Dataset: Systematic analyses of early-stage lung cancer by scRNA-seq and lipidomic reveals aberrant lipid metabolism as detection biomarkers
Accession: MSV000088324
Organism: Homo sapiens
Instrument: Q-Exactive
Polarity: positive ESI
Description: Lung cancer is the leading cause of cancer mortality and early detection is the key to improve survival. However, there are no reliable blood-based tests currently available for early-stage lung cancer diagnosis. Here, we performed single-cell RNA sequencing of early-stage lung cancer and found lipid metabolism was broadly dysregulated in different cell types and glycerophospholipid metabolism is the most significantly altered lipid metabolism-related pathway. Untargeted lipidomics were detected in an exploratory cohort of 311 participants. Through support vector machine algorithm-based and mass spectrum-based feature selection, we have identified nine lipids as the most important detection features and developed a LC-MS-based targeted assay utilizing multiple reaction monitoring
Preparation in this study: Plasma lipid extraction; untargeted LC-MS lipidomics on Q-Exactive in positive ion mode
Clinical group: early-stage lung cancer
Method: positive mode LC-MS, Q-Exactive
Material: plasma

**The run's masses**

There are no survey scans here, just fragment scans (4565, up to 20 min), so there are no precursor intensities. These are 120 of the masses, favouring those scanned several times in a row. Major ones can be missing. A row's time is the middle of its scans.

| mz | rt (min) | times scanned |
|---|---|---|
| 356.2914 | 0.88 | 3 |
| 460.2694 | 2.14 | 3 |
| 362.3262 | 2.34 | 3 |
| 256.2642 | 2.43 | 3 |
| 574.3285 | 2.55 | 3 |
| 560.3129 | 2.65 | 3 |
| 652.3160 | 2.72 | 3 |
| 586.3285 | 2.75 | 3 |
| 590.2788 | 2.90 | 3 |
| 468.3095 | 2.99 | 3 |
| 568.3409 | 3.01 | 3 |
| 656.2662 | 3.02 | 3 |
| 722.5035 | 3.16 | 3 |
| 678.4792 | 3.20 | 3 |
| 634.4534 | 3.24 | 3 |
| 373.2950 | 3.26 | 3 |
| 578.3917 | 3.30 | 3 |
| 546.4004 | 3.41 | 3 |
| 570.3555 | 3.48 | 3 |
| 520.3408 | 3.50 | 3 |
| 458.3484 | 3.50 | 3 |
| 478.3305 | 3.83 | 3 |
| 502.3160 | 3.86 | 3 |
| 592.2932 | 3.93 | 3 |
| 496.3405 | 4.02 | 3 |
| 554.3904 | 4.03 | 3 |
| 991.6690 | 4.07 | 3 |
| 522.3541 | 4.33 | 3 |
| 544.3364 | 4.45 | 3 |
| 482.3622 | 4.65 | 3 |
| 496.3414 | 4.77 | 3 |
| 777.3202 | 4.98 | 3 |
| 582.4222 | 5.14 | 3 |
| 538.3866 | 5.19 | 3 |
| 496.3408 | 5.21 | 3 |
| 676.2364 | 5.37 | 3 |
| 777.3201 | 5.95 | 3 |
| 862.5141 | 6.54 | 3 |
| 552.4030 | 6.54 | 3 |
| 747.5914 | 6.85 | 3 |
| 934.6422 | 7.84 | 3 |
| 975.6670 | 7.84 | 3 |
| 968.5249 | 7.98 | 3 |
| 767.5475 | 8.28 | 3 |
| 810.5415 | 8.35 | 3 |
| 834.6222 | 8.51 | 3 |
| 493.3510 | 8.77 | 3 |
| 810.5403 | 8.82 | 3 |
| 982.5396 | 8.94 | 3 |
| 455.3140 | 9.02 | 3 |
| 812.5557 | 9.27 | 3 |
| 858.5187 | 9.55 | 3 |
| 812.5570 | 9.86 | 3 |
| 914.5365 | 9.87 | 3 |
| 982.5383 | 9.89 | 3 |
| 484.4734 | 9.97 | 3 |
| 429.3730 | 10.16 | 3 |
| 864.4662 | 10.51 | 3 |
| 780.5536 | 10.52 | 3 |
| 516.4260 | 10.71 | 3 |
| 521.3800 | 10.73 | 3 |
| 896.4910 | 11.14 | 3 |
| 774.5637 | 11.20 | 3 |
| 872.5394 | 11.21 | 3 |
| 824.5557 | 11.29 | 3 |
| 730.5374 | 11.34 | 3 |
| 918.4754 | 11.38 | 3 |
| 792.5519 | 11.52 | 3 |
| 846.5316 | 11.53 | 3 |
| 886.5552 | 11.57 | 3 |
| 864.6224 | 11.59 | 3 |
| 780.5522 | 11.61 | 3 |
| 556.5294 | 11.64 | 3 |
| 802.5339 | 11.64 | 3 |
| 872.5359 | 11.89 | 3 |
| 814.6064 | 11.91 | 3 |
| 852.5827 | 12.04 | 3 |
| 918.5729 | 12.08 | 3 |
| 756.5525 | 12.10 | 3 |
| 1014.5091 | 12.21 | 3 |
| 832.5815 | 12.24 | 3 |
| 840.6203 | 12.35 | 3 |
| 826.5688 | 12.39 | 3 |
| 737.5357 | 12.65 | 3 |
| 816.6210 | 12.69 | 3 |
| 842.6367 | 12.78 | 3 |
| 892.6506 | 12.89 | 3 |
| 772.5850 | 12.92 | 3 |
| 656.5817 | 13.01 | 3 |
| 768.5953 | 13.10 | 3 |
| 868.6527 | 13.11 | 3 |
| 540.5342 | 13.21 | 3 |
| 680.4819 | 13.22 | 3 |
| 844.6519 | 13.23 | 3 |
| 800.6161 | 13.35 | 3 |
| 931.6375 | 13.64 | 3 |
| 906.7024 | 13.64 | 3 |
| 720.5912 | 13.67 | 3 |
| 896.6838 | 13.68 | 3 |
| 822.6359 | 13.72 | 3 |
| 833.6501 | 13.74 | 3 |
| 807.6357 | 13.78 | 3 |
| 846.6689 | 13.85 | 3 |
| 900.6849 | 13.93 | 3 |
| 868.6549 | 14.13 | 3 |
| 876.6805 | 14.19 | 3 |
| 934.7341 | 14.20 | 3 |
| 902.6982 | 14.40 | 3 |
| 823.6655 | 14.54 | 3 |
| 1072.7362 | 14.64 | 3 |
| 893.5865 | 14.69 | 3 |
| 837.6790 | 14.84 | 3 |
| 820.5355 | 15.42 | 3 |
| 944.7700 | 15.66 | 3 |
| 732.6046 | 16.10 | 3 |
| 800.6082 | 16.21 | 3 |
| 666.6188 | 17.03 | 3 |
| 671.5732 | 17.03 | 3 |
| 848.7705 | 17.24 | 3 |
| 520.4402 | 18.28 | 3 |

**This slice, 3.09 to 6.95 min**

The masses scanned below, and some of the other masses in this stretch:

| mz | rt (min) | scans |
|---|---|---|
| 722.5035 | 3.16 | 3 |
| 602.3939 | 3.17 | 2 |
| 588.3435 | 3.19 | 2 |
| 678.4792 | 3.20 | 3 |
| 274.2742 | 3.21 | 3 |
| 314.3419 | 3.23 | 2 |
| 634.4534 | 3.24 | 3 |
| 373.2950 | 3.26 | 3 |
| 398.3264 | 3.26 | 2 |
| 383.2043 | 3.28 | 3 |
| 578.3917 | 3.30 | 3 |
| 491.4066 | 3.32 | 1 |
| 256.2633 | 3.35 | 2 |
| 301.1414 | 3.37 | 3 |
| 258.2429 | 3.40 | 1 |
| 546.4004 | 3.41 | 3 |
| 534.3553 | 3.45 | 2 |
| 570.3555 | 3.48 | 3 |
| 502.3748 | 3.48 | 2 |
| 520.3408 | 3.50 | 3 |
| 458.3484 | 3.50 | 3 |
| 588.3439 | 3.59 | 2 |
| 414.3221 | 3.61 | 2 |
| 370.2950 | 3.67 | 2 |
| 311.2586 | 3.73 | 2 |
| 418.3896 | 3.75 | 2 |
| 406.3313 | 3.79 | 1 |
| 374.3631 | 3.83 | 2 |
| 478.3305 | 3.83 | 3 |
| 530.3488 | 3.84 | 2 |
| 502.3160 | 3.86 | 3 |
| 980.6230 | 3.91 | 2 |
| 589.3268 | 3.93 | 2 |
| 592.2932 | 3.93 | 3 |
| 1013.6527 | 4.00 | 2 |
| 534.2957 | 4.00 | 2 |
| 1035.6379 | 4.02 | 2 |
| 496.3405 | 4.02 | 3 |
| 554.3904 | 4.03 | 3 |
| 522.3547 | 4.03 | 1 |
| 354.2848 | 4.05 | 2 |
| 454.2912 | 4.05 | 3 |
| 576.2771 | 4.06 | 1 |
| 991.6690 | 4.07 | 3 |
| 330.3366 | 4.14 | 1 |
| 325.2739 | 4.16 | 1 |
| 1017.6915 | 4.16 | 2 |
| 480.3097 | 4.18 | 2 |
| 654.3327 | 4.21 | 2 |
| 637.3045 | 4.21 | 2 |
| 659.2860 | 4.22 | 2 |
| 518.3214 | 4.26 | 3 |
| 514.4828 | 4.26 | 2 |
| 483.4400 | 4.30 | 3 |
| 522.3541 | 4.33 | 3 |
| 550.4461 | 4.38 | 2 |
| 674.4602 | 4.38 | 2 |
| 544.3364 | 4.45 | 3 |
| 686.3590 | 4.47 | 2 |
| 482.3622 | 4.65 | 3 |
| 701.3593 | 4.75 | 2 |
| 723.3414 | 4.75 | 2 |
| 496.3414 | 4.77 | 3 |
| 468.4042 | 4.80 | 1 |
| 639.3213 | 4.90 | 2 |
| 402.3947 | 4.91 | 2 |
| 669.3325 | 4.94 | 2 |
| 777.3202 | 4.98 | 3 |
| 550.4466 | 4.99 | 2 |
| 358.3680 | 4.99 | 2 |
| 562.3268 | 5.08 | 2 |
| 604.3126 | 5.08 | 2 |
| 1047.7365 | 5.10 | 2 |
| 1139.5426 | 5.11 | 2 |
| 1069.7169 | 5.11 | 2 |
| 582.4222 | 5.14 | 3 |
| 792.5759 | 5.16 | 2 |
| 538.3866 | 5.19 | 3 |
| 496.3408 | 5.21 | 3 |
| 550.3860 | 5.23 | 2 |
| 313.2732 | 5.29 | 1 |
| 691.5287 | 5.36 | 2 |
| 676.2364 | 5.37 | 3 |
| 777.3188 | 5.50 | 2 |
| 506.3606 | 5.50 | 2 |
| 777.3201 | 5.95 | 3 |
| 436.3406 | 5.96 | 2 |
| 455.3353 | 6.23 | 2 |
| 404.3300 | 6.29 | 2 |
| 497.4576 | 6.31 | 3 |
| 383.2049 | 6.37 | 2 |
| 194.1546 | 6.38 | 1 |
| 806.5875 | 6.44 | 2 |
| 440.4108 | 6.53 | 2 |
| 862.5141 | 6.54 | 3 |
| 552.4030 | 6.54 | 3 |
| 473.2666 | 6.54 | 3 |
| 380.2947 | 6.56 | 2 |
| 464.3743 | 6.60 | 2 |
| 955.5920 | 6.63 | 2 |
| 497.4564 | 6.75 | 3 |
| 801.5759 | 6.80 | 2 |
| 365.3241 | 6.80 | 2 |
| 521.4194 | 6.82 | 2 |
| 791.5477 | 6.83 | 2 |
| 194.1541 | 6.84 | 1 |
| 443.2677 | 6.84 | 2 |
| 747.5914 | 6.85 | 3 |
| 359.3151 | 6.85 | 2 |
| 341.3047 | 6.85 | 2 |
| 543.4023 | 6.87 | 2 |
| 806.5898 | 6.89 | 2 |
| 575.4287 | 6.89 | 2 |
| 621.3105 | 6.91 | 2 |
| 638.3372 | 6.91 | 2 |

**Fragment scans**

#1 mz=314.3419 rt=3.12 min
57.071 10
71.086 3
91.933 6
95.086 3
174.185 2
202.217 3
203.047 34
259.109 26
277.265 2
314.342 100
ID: Tentative composition C20H44NO+. This scan alone may not settle the call.

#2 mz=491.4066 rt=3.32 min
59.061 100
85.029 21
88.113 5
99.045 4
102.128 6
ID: Tentative composition C26H55N2O6+. This ion alone may not settle the call. (p = 0.79).
Peak assignments: m/z 59.061 C2H7N2+ | m/z 85.029 C4H5O2+ | m/z 88.113 C5H14N+ | m/z 99.045 C5H7O2+ | m/z 102.128 C6H16N+

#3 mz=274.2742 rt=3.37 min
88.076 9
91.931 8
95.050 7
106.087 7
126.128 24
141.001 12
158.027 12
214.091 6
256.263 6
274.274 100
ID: Composition C16H36NO2+; not identified further.

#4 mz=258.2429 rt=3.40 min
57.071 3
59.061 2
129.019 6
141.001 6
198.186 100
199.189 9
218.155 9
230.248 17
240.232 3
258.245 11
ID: Likely formula C15H31NO2 ([M+H]+, ion C15H32NO2+). (p = 0.96).
Peak assignments: m/z 198.186 C12H24NO+ | m/z 230.248 C14H32NO+ | m/z 258.245 C15H32NO2+ (precursor)

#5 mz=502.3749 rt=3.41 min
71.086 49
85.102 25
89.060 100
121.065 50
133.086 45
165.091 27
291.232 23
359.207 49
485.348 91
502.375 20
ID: Likely formula C27H48O7 ([M+NH4]+, ion C27H52NO7+). (p = 0.96). Class: Benzene and substituted derivatives.
Ranked candidates for C27H48O7 [M+NH4]+: CCCCCCC(C)(C)c1ccc(OCCOCCOCCOCCOCCOCCO)cc1, p=0.21 | CCCCCCCCCc1ccc(OCCOCCOCCOCCOCCOCCO)cc1, p=0.14 | none of these, p=0.65
Peak assignments: m/z 71.086 C5H11+ | m/z 85.102 C6H13+ | m/z 121.065 C8H9O+ | m/z 165.091 C10H13O2+ | m/z 359.207 C18H31O7+ | m/z 485.348 C27H49O7+ | m/z 502.375 C27H52NO7+ (precursor)

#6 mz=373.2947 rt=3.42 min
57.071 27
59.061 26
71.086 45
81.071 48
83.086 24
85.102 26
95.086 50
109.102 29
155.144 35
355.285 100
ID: Likely the lipid MG 18:1;O (C21H40O5, [M+H]+). (p = 0.90).
Peak assignments: m/z 57.071 C4H9+ | m/z 71.086 C5H11+ | m/z 81.071 C6H9+ | m/z 83.086 C6H11+ | m/z 85.102 C6H13+ | m/z 95.086 C7H11+ | m/z 109.102 C8H13+ | m/z 155.144 C10H19O+ | m/z 355.285 C21H39O4+

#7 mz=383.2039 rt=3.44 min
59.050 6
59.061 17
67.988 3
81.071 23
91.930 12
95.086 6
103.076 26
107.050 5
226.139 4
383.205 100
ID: Formula candidates: C16H27N6O5+, score 0.09. Low-mass fragments fit 95.086 C7H11+, 81.071 C6H9+, 59.061 C2H7N2+, 59.050 C3H7O+.

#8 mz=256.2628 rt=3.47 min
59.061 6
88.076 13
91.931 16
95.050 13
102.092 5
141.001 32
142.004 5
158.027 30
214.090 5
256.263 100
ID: Tentative composition C16H34NO+.

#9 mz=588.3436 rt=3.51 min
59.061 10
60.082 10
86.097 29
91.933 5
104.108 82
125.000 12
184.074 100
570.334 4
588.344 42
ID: Low-mass fragments fit 104.108 C5H14NO+, 86.097 C5H12N+, 60.082 C3H10N+, 59.061 C2H7N2+. Possible markers: 104.108 (choline).

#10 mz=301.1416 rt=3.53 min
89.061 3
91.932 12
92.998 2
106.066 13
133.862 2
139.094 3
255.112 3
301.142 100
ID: Composition C18H21O4+; not identified further. Possibly formed in the source.

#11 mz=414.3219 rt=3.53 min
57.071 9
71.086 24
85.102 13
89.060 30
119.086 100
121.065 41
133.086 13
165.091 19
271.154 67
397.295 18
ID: [M+NH4]+ of C23H40O5; a weak lead is nonoxynol 4, CCCCCCCCCc1ccc(OCCOCCOCCOCCO)cc1 or something close to it. (p = 0.51).
Peak assignments: m/z 57.071 C4H9+ | m/z 71.086 C5H11+ | m/z 85.102 C6H13+ | m/z 119.086 C9H11+ | m/z 121.065 C8H9O+ | m/z 165.091 C10H13O2+ | m/z 271.154 C14H23O5+ | m/z 397.295 C23H41O5+

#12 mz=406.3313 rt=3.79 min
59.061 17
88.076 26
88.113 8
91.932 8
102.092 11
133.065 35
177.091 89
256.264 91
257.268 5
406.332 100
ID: Tentative composition C25H44NO3+. This ion alone may not settle the call. (p = 0.86).
Peak assignments: m/z 88.076 C4H10NO+ | m/z 88.113 C5H14N+ | m/z 102.092 C5H12NO+ | m/z 133.065 C9H9O+ | m/z 177.091 C11H13O2+ | m/z 256.264 C16H34NO+ | m/z 406.332 C25H44NO3+ (precursor)

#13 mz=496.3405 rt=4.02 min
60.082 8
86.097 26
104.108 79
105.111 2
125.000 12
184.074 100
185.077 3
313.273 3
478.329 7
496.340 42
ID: Level 3: LPC 16:0 | C24H50NO7P | [M+H]+.
Peak assignments: m/z 60.082 C3H10N+ | m/z 86.097 C5H12N+ | m/z 104.108 C5H14NO+ | m/z 125.000 C2H6O4P+ | m/z 478.329 C24H49NO6P+ | m/z 496.340 C24H51NO7P+ (precursor)

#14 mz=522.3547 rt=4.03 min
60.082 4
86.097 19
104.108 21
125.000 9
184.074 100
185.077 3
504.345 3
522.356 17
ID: Level 3: LPC 18:1 | C26H52NO7P | [M+H]+. The chain is known only by its carbons and double bonds.
Peak assignments: m/z 60.082 C3H10N+ | m/z 86.097 C5H12N+ | m/z 104.108 C5H14NO+ | m/z 125.000 C2H6O4P+ | m/z 522.356 C26H53NO7P+ (precursor)

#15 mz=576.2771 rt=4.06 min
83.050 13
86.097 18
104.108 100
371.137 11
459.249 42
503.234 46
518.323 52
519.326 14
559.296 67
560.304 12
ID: Low-mass fragments fit 104.108 C5H14NO+, 86.097 C5H12N+. Possible markers: 104.108 (choline).

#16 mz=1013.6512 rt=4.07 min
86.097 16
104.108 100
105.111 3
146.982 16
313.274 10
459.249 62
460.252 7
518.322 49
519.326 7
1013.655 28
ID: Elutes with scan 13, and the two masses fit one molecule, C24H50NO7P, as [M+H]+ there and [2M+Na]+ here. That would make the ion C48H100N2NaO14P2+.
Peak assignments: m/z 86.097 C5H12N+ | m/z 104.108 C5H14NO+ | m/z 1013.655 C48H100N2NaO14P2+ (precursor)

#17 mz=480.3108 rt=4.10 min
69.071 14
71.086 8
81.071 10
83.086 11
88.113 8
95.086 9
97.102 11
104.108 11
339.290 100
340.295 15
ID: Lipid: LPE 18:1 (C23H46NO7P, [M+H]+). The chain is known only by its carbons and double bonds.
Peak assignments: m/z 69.071 C5H9+ | m/z 71.086 C5H11+ | m/z 81.071 C6H9+ | m/z 83.086 C6H11+ | m/z 88.113 C5H14N+ | m/z 95.086 C7H11+ | m/z 97.102 C7H13+ | m/z 339.290 C21H39O3+

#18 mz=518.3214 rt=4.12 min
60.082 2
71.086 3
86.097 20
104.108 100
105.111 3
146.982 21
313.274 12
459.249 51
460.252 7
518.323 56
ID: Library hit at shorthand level: LPC 16:0 | C24H50NO7P | [M+Na]+. (lysophosphatidylcholine).
Peak assignments: m/z 60.082 C3H10N+ | m/z 71.086 C5H11+ | m/z 86.097 C5H12N+ | m/z 104.108 C5H14NO+ | m/z 146.982 C2H5NaO4P+ | m/z 313.274 C19H37O3+ | m/z 459.249 C21H41NaO7P+ | m/z 518.323 C24H50NNaO7P+ (precursor)

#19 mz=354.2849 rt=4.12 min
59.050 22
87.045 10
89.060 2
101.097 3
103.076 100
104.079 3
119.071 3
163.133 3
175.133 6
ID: Likely formula C17H36O6 ([M+NH4]+, ion C17H40NO6+). (p = 0.95). Class: Organooxygen compounds.
Ranked candidates for C17H36O6 [M+NH4]+: CCCCOCCOCCOCOCCOCCOCCCC, p=0.42 | none of these, p=0.58
Peak assignments: m/z 59.050 C3H7O+ | m/z 87.045 C4H7O2+ | m/z 103.076 C5H11O2+ | m/z 175.133 C9H19O3+

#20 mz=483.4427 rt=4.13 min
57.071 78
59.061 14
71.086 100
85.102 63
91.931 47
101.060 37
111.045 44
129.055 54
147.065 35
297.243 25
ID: Likely formula C30H58O4 ([M+H]+, ion C30H59O4+). (p = 0.96). Class: Fatty Acyls.
Ranked candidates for C30H58O4 [M+H]+: bis(10-methylundecyl) hexanedioate, CC(C)CCCCCCCCCOC(=O)CCCCC(=O)OCCCCCCCCCC(C)C, p=0.24 | didodecyl hexanedioate, CCCCCCCCCCCCOC(=O)CCCCC(=O)OCCCCCCCCCCCC, p=0.09 | bis(2-ethyldecyl) hexanedioate, CCCCCCCCC(CC)COC(=O)CCCCC(=O)OCC(CC)CCCCCCCC, p=0.05 | bis(2-butyloctyl) hexanedioate, CCCCCCC(CCCC)COC(=O)CCCCC(=O)OCC(CCCC)CCCCCC, p=0.04 | none of these, p=0.58
Peak assignments: m/z 57.071 C4H9+ | m/z 71.086 C5H11+ | m/z 85.102 C6H13+ | m/z 101.060 C5H9O2+ | m/z 111.045 C6H7O2+ | m/z 129.055 C6H9O3+ | m/z 147.065 C6H11O4+ | m/z 297.243 C18H33O3+

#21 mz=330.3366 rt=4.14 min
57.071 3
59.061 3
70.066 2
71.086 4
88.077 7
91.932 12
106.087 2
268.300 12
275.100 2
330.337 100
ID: Composition C20H44NO2+; not identified further. (p = 0.97).
Ranked candidates: eicosanoate, CCCCCCCCCCCCCCCCCCCC(=O)O as [M+NH4]+, p=0.06 | 2-[hexadecyl(2-hydroxyethyl)amino]ethanol, CCCCCCCCCCCCCCCCN(CCO)CCO as [M+H]+, p=0.04 | none of these, p=0.90
Peak assignments: m/z 57.071 C4H9+ | m/z 70.066 C4H8N+ | m/z 71.086 C5H11+ | m/z 88.077 C4H10NO+ | m/z 106.087 C4H12NO2+ | m/z 268.300 C18H38N+ | m/z 330.337 C20H44NO2+ (precursor)

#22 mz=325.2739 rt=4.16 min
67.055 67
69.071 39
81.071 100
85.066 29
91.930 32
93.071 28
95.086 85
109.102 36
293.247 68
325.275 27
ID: Composition C20H37O3+; not identified further. (p = 0.99).
Peak assignments: m/z 67.055 C5H7+ | m/z 69.071 C5H9+ | m/z 81.071 C6H9+ | m/z 85.066 C5H9O+ | m/z 93.071 C7H9+ | m/z 95.086 C7H11+ | m/z 109.102 C8H13+ | m/z 293.247 C19H33O2+ | m/z 325.275 C20H37O3+ (precursor)

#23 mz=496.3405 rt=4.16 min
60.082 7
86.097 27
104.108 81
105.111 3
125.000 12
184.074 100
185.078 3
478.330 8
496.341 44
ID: LPC 16:0, C24H50NO7P, [M+H]+; lysophosphatidylcholine by its class-specific fragments.
Peak assignments: m/z 60.082 C3H10N+ | m/z 86.097 C5H12N+ | m/z 104.108 C5H14NO+ | m/z 125.000 C2H6O4P+ | m/z 478.330 C24H49NO6P+ | m/z 496.341 C24H51NO7P+ (precursor)

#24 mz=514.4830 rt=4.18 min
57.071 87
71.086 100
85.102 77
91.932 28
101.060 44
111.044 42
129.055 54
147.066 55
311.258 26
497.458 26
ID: Composition C31H64NO4+; not identified further. (p = 1.00). Class: Fatty Acyls.
Peak assignments: m/z 57.071 C4H9+ | m/z 71.086 C5H11+ | m/z 85.102 C6H13+ | m/z 101.060 C5H9O2+ | m/z 111.044 C6H7O2+ | m/z 129.055 C6H9O3+ | m/z 147.066 C6H11O4+ | m/z 497.458 C31H61O4+

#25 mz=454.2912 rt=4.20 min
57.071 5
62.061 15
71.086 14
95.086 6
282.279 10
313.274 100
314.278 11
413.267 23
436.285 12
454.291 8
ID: Level 3: LPE 16:0 | C21H44NO7P | [M+H]+.
Peak assignments: m/z 57.071 C4H9+ | m/z 62.061 C2H8NO+ | m/z 71.086 C5H11+ | m/z 95.086 C7H11+ | m/z 282.279 C18H36NO+ | m/z 313.274 C19H37O3+ | m/z 413.267 C19H42O7P+ | m/z 436.285 C21H43NO6P+ | m/z 454.291 C21H45NO7P+ (precursor)

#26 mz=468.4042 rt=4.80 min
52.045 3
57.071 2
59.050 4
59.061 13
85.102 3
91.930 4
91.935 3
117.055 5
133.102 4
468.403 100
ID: Low-mass fragments fit 133.102 C10H13+, 117.055 C5H9O3+, 85.102 C6H13+, 59.061 C2H7N2+, 59.050 C3H7O+, 57.071 C4H9+.

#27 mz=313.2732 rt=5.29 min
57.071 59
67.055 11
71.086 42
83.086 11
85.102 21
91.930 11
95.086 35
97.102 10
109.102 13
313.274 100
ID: [M+H-H2O]+ of MG 16:0, C19H38O4. (p = 0.90).
Peak assignments: m/z 57.071 C4H9+ | m/z 67.055 C5H7+ | m/z 71.086 C5H11+ | m/z 83.086 C6H11+ | m/z 85.102 C6H13+ | m/z 95.086 C7H11+ | m/z 97.102 C7H13+ | m/z 109.102 C8H13+ | m/z 313.274 C19H37O3+ (precursor)

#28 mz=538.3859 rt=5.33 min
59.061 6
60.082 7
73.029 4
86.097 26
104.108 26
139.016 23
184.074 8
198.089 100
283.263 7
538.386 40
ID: Likely formula C27H56NO7P ([M+H]+, ion C27H57NO7P+). (p = 0.86). Class: Glycerophospholipids.
Ranked candidates: CCCCCCCCCCCCCCCCOCC(COP(=O)(OC)OCC[N+](C)(C)C)OC(C)=O as [M]+, p=0.12 | CCCCCCCCCCCCCCCCCC(=O)OCC(O)COP(=O)([O-])OCCC[N+](C)(C)C as [M+H]+, p=0.05 | CCCCCCCCCCCCCCCCCC(=O)OCC(COP(=O)(O)OCC[N+](C)(C)C)OC as [M+H]+, p=0.03 | none of these, p=0.80
Peak assignments: m/z 60.082 C3H10N+ | m/z 86.097 C5H12N+ | m/z 104.108 C5H14NO+ | m/z 139.016 C3H8O4P+ | m/z 198.089 C6H17NO4P+ | m/z 283.263 C18H35O2+ | m/z 538.386 C27H57NO7P+ (precursor)

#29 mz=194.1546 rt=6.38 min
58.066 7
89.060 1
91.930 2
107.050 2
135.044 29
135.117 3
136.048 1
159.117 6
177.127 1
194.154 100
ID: Likely formula C12H19NO ([M+H]+, ion C12H20NO+).

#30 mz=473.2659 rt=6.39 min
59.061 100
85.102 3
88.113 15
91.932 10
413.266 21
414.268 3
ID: Formula candidates: C26H37N2O6+, score 0.15. Low-mass fragments fit 88.113 C5H14N+, 59.061 C2H7N2+.

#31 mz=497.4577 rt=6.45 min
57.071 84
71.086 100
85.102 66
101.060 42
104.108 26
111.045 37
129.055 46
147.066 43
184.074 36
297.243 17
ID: Low-mass fragments fit 104.108 C5H14NO+, 85.102 C6H13+, 71.086 C5H11+, 57.071 C4H9+. Possible markers: 104.108 (choline).

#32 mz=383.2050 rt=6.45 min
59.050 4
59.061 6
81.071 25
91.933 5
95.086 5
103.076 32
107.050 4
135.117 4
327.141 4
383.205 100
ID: Likely Tributyl citrate, CCCCOC(=O)CC(O)(CC(=O)OCCCC)C(=O)OCCCC (C18H32O7, [M+Na]+). This scan alone may not settle the call. (p = 0.74).
Ranked candidates for C18H32O7 [M+Na]+: Tributyl citrate, CCCCOC(=O)CC(O)(CC(=O)OCCCC)C(=O)OCCCC, p=0.74 | none of these, p=0.26
Peak assignments: m/z 59.050 C3H7O+ | m/z 81.071 C6H9+ | m/z 95.086 C7H11+ | m/z 103.076 C5H11O2+ from *C(=O)OCCCC | m/z 107.050 C7H7O+ | m/z 135.117 C10H15+ | m/z 327.141 C14H24NaO7+ | m/z 383.205 C18H32NaO7+ (precursor)

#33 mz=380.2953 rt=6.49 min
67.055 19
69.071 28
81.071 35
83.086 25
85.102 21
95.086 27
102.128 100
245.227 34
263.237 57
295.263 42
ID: Formula candidates: C19H43NO4P+, score 0.14. Low-mass fragments fit 102.128 C6H16N+, 95.086 C7H11+, 85.102 C6H13+, 83.086 C6H11+, 81.071 C6H9+, 69.071 C5H9+, 67.055 C5H7+.

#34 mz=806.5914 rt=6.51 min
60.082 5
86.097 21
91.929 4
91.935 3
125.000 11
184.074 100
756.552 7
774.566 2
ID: Tentatively the lipid PC 35:1;O2 (C43H84NO10P, [M+H]+). (p = 0.57).
Peak assignments: m/z 60.082 C3H10N+ | m/z 86.097 C5H12N+ | m/z 125.000 C2H6O4P+ | m/z 756.552 C42H79NO8P+

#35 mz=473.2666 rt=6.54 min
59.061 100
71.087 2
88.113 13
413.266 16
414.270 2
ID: Formula candidates: C26H37N2O6+, score 0.10. Low-mass fragments fit 88.113 C5H14N+, 59.061 C2H7N2+.

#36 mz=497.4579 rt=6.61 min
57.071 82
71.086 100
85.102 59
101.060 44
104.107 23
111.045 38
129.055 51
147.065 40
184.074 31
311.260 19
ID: Low-mass fragments fit 104.107 C5H14NO+, 85.102 C6H13+, 71.086 C5H11+, 57.071 C4H9+. Possible markers: 104.107 (choline).

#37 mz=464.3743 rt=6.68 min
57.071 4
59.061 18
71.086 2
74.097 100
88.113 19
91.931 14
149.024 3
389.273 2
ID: Tentative composition C28H50NO4+. This scan alone may not settle the call. (p = 0.83).
Peak assignments: m/z 57.071 C4H9+ | m/z 74.097 C4H12N+ | m/z 88.113 C5H14N+

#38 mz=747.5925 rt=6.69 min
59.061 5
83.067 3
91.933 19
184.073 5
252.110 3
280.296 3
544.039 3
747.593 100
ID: Tentative composition C42H84O8P+. This scan alone may not settle the call.

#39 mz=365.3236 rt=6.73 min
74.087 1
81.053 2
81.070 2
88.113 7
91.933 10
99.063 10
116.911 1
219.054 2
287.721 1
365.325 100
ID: Low-mass fragments fit 88.113 C5H14N+, 81.070 C6H9+.

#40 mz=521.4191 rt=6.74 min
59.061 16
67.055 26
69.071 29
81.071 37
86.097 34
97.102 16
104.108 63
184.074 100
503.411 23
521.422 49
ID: Losses from the precursor: H2O to 503.411. Low-mass fragments fit 104.108 C5H14NO+, 97.102 C7H13+, 86.097 C5H12N+, 81.071 C6H9+, 69.071 C5H9+, 67.055 C5H7+, 59.061 C2H7N2+. Possible markers: 104.108 (choline).

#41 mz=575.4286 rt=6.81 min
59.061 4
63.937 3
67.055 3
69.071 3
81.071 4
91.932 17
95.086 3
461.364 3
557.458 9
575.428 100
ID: Low-mass fragments fit 95.086 C7H11+, 81.071 C6H9+, 69.071 C5H9+, 67.055 C5H7+, 59.061 C2H7N2+.

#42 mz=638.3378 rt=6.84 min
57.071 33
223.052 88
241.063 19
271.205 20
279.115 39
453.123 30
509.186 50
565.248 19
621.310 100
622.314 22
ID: Tentatively CC(C)(C)c1ccc(OP2OCC3(CO2)COP(=O)(Oc2ccc(C(C)(C)C)cc2C(C)(C)C)OC3)c(C(C)(C)C)c1 (C33H50O7P2, [M+NH4]+). (p = 0.55).
Ranked candidates for C33H50O7P2 [M+NH4]+: CC(C)(C)c1ccc(OP2OCC3(CO2)COP(=O)(Oc2ccc(C(C)(C)C)cc2C(C)(C)C)OC3)c(C(C)(C)C)c1, p=0.55 | none of these, p=0.45
Peak assignments: m/z 57.071 C4H9+ | m/z 241.063 C11H14O4P+ | m/z 271.205 C19H27O+ | m/z 453.123 C21H27O7P2+ | m/z 509.186 C25H35O7P2+ | m/z 565.248 C29H43O7P2+ | m/z 621.310 C33H51O7P2+

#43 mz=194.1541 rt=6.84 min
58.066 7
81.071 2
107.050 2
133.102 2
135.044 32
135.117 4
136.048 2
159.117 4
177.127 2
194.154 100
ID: Likely formula C12H19NO ([M+H]+, ion C12H20NO+).

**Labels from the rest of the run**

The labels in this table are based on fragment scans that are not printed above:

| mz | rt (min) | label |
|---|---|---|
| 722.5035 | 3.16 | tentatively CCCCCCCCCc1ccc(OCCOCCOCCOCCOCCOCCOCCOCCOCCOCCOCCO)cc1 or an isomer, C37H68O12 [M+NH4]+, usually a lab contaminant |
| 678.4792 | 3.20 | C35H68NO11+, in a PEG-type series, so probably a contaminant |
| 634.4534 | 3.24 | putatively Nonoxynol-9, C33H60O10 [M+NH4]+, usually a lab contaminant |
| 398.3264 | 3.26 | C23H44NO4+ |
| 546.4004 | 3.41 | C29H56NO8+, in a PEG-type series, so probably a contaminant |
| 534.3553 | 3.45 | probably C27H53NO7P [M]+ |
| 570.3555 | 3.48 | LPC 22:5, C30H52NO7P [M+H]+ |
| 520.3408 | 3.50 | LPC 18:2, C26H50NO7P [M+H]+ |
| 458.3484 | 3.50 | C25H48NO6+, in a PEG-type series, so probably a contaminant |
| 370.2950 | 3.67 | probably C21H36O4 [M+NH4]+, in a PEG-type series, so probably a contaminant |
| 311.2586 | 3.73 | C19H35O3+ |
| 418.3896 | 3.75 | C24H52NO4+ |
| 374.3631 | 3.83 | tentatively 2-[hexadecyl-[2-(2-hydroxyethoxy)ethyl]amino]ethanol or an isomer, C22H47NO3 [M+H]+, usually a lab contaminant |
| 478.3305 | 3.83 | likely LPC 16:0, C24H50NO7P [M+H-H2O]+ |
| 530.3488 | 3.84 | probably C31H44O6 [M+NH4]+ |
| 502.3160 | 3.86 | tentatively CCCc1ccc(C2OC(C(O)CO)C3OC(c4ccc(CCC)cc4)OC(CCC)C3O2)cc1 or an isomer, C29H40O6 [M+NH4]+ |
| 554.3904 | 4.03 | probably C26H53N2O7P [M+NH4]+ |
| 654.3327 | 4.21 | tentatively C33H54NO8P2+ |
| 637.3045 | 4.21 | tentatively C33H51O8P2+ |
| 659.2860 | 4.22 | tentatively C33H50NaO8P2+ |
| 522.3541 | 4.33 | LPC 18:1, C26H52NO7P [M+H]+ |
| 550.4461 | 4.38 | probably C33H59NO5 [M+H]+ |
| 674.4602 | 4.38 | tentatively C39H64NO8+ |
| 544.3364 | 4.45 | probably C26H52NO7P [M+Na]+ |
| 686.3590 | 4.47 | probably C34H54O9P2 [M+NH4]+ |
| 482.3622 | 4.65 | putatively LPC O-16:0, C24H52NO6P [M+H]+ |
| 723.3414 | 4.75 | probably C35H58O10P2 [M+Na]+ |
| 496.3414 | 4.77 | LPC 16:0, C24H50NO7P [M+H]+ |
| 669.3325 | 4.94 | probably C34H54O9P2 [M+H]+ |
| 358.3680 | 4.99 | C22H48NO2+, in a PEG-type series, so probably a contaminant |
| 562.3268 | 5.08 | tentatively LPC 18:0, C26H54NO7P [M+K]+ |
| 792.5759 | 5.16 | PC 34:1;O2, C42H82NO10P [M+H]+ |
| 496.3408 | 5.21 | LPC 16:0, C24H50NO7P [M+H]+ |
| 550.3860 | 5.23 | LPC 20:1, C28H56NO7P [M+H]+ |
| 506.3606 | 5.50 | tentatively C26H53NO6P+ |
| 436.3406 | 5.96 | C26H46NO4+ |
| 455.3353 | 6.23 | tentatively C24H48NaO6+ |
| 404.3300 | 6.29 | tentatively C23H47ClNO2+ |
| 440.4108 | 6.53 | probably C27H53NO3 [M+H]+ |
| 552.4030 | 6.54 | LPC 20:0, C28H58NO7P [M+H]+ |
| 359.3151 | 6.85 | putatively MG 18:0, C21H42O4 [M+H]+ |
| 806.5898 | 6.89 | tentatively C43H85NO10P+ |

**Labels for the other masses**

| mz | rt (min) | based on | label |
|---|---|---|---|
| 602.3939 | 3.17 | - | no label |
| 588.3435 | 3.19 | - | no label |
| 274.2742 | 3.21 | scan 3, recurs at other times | probably C16H36NO2+ (perhaps background, or a peak's tail) |
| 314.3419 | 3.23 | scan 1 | tentatively C20H44NO+ |
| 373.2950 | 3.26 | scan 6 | likely MG 18:1;O, C21H40O5 [M+H]+ |
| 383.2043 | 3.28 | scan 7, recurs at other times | no label (perhaps background, or a peak's tail) |
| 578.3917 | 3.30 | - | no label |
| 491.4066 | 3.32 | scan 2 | tentatively C26H55N2O6+ |
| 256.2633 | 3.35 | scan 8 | tentatively C16H34NO+ |
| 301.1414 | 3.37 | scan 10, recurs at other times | probably C18H21O4+ (perhaps background, or a peak's tail) |
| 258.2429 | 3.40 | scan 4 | probably C15H31NO2 [M+H]+ |
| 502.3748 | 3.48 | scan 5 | probably C27H48O7 [M+NH4]+, in a PEG-type series, so probably a contaminant |
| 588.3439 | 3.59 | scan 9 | no label |
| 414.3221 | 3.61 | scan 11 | tentatively nonoxynol 4 or an isomer, C23H40O5 [M+NH4]+, usually a lab contaminant |
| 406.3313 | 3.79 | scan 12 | tentatively C25H44NO3+ |
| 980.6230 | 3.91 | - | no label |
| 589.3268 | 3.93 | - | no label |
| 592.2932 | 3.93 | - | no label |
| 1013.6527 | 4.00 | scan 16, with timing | probably [2M+Na]+ of the molecule that gives 496.3405 (LPC 16:0) |
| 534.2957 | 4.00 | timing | probably [M+K]+ of the molecule that gives 496.3405 (LPC 16:0) |
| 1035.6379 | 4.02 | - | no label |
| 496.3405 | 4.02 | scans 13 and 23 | LPC 16:0, C24H50NO7P [M+H]+ |
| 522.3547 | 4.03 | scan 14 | LPC 18:1, C26H52NO7P [M+H]+ |
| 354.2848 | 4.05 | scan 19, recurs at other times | probably C17H36O6 [M+NH4]+ (perhaps background, or a peak's tail) |
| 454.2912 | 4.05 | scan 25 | LPE 16:0, C21H44NO7P [M+H]+ |
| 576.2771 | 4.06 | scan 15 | no label |
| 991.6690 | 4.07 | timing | probably [2M+H]+ of the molecule that gives 496.3405 (LPC 16:0) |
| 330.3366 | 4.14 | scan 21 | C20H44NO2+ |
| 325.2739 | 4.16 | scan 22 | C20H37O3+ |
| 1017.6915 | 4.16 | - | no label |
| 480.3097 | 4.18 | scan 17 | LPE 18:1, C23H46NO7P [M+H]+ |
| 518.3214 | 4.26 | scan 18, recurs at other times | putatively LPC 16:0, C24H50NO7P [M+Na]+ (perhaps background, or a peak's tail) |
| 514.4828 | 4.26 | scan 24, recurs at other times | C31H64NO4+ (perhaps background, or a peak's tail) |
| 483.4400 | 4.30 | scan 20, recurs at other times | probably C30H58O4 [M+H]+ (perhaps background, or a peak's tail) |
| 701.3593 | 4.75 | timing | probably [M+H]+ of the molecule that gives 723.3414 (C35H58O10P2) |
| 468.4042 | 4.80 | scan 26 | no label |
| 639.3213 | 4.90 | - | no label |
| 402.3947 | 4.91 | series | probably a PEG-type polymer or detergent, in a series 44.026 Da apart in neutral mass |
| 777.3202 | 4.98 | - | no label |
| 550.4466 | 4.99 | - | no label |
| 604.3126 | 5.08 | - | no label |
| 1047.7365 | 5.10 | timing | probably [2M+H]+ of the molecule that gives 562.3268 (tentatively LPC 18:0) |
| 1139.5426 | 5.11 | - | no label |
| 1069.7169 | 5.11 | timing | probably [2M+Na]+ of the molecule that gives 562.3268 (tentatively LPC 18:0) |
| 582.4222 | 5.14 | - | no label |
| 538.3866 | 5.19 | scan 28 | probably C27H56NO7P [M+H]+ |
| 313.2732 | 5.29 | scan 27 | MG 16:0, C19H38O4 [M+H-H2O]+ |
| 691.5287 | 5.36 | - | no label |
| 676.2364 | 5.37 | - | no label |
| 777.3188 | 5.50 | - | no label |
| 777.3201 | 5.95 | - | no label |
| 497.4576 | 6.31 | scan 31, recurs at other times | no label (perhaps background, or a peak's tail) |
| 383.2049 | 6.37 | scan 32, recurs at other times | likely Tributyl citrate, C18H32O7 [M+Na]+, usually a lab contaminant (perhaps background, or a peak's tail) |
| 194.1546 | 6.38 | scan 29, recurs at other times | probably C12H19NO [M+H]+ (perhaps background, or a peak's tail) |
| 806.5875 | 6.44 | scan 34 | tentatively PC 35:1;O2, C43H84NO10P [M+H]+ |
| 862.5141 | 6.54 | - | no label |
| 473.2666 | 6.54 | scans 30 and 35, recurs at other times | no label (perhaps background, or a peak's tail) |
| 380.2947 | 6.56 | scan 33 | no label |
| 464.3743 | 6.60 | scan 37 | tentatively C28H50NO4+ |
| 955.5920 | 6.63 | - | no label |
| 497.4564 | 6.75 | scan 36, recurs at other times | no label (perhaps background, or a peak's tail) |
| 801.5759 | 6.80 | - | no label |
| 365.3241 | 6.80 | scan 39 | no label |
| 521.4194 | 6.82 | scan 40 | no label |
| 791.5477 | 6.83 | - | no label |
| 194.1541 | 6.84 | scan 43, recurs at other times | probably C12H19NO [M+H]+ (perhaps background, or a peak's tail) |
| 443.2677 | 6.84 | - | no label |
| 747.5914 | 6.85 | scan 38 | tentatively C42H84O8P+ |
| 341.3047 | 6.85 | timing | probably [M+H-H2O]+ of the molecule that gives 359.3151 (putatively MG 18:0) |
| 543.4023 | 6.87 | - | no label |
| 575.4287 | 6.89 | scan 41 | no label |
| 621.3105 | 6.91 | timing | probably [M+H]+ of the molecule that gives 638.3372 (C33H50O7P2), usually a lab contaminant |
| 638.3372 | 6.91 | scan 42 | tentatively CC(C)(C)c1ccc(OP2OCC3(CO2)COP(=O)(Oc2ccc(C(C)(C)C)cc2C(C)(C)C)OC3)c(C(C)(C)C)c1, C33H50O7P2 [M+NH4]+, usually a lab contaminant |

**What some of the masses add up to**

- At 4.02 min, 4 masses probably come from one molecule, LPC 16:0 (C24H50NO7P): 496.3405 [M+H]+, 534.2957 [M+K]+, 991.6690 [2M+H]+ and 1013.6527 [2M+Na]+.
- At 4.75 min, 2 masses probably come from one molecule, C35H58O10P2: 723.3414 [M+Na]+ and 701.3593 [M+H]+.
- At 5.08 min, 3 masses probably come from one molecule, tentatively LPC 18:0 (C26H54NO7P): 562.3268 [M+K]+, 1047.7365 [2M+H]+ and 1069.7169 [2M+Na]+.
- At 6.85 min, 2 masses probably come from one molecule, putatively MG 18:0 (C21H42O4): 359.3151 [M+H]+ and 341.3047 [M+H-H2O]+.
- At 6.91 min, 2 masses probably come from one molecule, tentatively CC(C)(C)c1ccc(OP2OCC3(CO2)COP(=O)(Oc2ccc(C(C)(C)C)cc2C(C)(C)C)OC3)c(C(C)(C)C)c1 (C33H50O7P2), usually a lab contaminant: 638.3372 [M+NH4]+ and 621.3105 [M+H]+.